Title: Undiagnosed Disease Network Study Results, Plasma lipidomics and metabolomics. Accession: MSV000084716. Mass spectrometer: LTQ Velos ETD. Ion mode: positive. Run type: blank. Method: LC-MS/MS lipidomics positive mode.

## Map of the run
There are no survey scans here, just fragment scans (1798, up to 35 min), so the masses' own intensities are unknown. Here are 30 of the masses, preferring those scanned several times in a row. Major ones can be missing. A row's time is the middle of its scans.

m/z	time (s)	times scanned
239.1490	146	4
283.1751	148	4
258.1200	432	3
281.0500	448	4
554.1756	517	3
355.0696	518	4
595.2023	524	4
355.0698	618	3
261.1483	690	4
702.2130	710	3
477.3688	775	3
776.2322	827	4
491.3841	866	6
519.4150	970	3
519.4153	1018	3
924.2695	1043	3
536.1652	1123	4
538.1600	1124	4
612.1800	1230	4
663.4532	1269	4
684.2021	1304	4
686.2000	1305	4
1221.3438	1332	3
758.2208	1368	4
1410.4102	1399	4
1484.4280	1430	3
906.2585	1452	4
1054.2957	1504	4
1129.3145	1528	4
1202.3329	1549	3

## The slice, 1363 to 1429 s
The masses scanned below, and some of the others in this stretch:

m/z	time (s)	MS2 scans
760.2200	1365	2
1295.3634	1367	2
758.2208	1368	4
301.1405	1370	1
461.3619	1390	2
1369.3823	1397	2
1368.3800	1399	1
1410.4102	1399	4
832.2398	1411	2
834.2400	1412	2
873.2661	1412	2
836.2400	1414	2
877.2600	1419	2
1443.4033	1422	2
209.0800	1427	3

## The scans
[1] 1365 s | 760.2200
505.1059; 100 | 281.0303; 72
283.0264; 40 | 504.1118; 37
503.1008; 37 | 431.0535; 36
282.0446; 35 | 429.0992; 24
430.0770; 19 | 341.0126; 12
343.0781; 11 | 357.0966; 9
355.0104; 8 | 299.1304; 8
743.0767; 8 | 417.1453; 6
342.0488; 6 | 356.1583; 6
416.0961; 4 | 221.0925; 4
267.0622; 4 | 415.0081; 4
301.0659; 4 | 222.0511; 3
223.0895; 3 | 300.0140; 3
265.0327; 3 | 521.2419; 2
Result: Reads as siloxane background ion. This scan alone may not settle the call. (p = 0.93)

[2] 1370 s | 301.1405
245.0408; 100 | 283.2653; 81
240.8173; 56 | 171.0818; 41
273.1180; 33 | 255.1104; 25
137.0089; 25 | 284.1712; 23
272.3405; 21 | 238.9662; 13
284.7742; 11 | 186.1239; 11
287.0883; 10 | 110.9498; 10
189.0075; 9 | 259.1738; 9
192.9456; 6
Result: Ion formula probably C16H22NaO4+. This scan alone may not settle the call.

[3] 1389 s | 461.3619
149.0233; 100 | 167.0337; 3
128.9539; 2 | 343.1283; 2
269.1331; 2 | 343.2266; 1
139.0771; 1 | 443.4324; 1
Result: Composition C29H49O4+; not identified further. (p = 0.96).
Assigned peaks: 149.0233: C8H5O3+

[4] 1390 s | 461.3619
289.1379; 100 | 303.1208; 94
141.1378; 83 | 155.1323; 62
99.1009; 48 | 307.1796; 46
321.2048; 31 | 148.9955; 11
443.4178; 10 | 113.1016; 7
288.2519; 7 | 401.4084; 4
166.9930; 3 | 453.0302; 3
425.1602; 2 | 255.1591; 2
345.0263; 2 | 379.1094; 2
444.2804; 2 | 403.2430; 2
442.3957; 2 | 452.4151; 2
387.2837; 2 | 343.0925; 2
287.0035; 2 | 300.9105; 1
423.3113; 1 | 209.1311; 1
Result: Composition C29H49O4+; not identified further. This scan alone may not settle the call. Much of the strong signal is not assigned to this ion.

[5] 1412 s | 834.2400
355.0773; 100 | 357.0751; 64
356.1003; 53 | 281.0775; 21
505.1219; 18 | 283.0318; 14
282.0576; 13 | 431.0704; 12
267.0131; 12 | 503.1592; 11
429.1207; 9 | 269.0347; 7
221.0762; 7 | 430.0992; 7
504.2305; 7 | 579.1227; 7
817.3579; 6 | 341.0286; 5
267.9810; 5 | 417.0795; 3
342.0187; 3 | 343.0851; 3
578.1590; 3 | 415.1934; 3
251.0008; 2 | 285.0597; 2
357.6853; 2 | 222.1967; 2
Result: Reads as siloxane background ion. This scan alone may not settle the call. (p = 0.93)

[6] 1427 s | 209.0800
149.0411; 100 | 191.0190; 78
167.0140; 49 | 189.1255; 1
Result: Ion formula probably C11H13O4+. This scan alone may not settle the call. Much of the strong signal is not assigned to this ion.

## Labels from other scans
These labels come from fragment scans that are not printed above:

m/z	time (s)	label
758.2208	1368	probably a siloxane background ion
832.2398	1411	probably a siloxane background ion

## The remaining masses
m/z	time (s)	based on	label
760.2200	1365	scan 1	probably a siloxane background ion
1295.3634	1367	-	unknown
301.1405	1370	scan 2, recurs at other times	tentatively C16H22NaO4+ (perhaps background, or a peak's tail)
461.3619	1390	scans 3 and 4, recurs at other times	C29H49O4+ (perhaps background, or a peak's tail)
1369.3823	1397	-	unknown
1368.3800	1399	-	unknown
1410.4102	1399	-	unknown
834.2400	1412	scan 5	probably a siloxane background ion
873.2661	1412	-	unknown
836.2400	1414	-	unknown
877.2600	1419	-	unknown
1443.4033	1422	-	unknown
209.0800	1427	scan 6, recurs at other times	tentatively C11H13O4+ (the spectrum may be mixed) (perhaps background, or a peak's tail)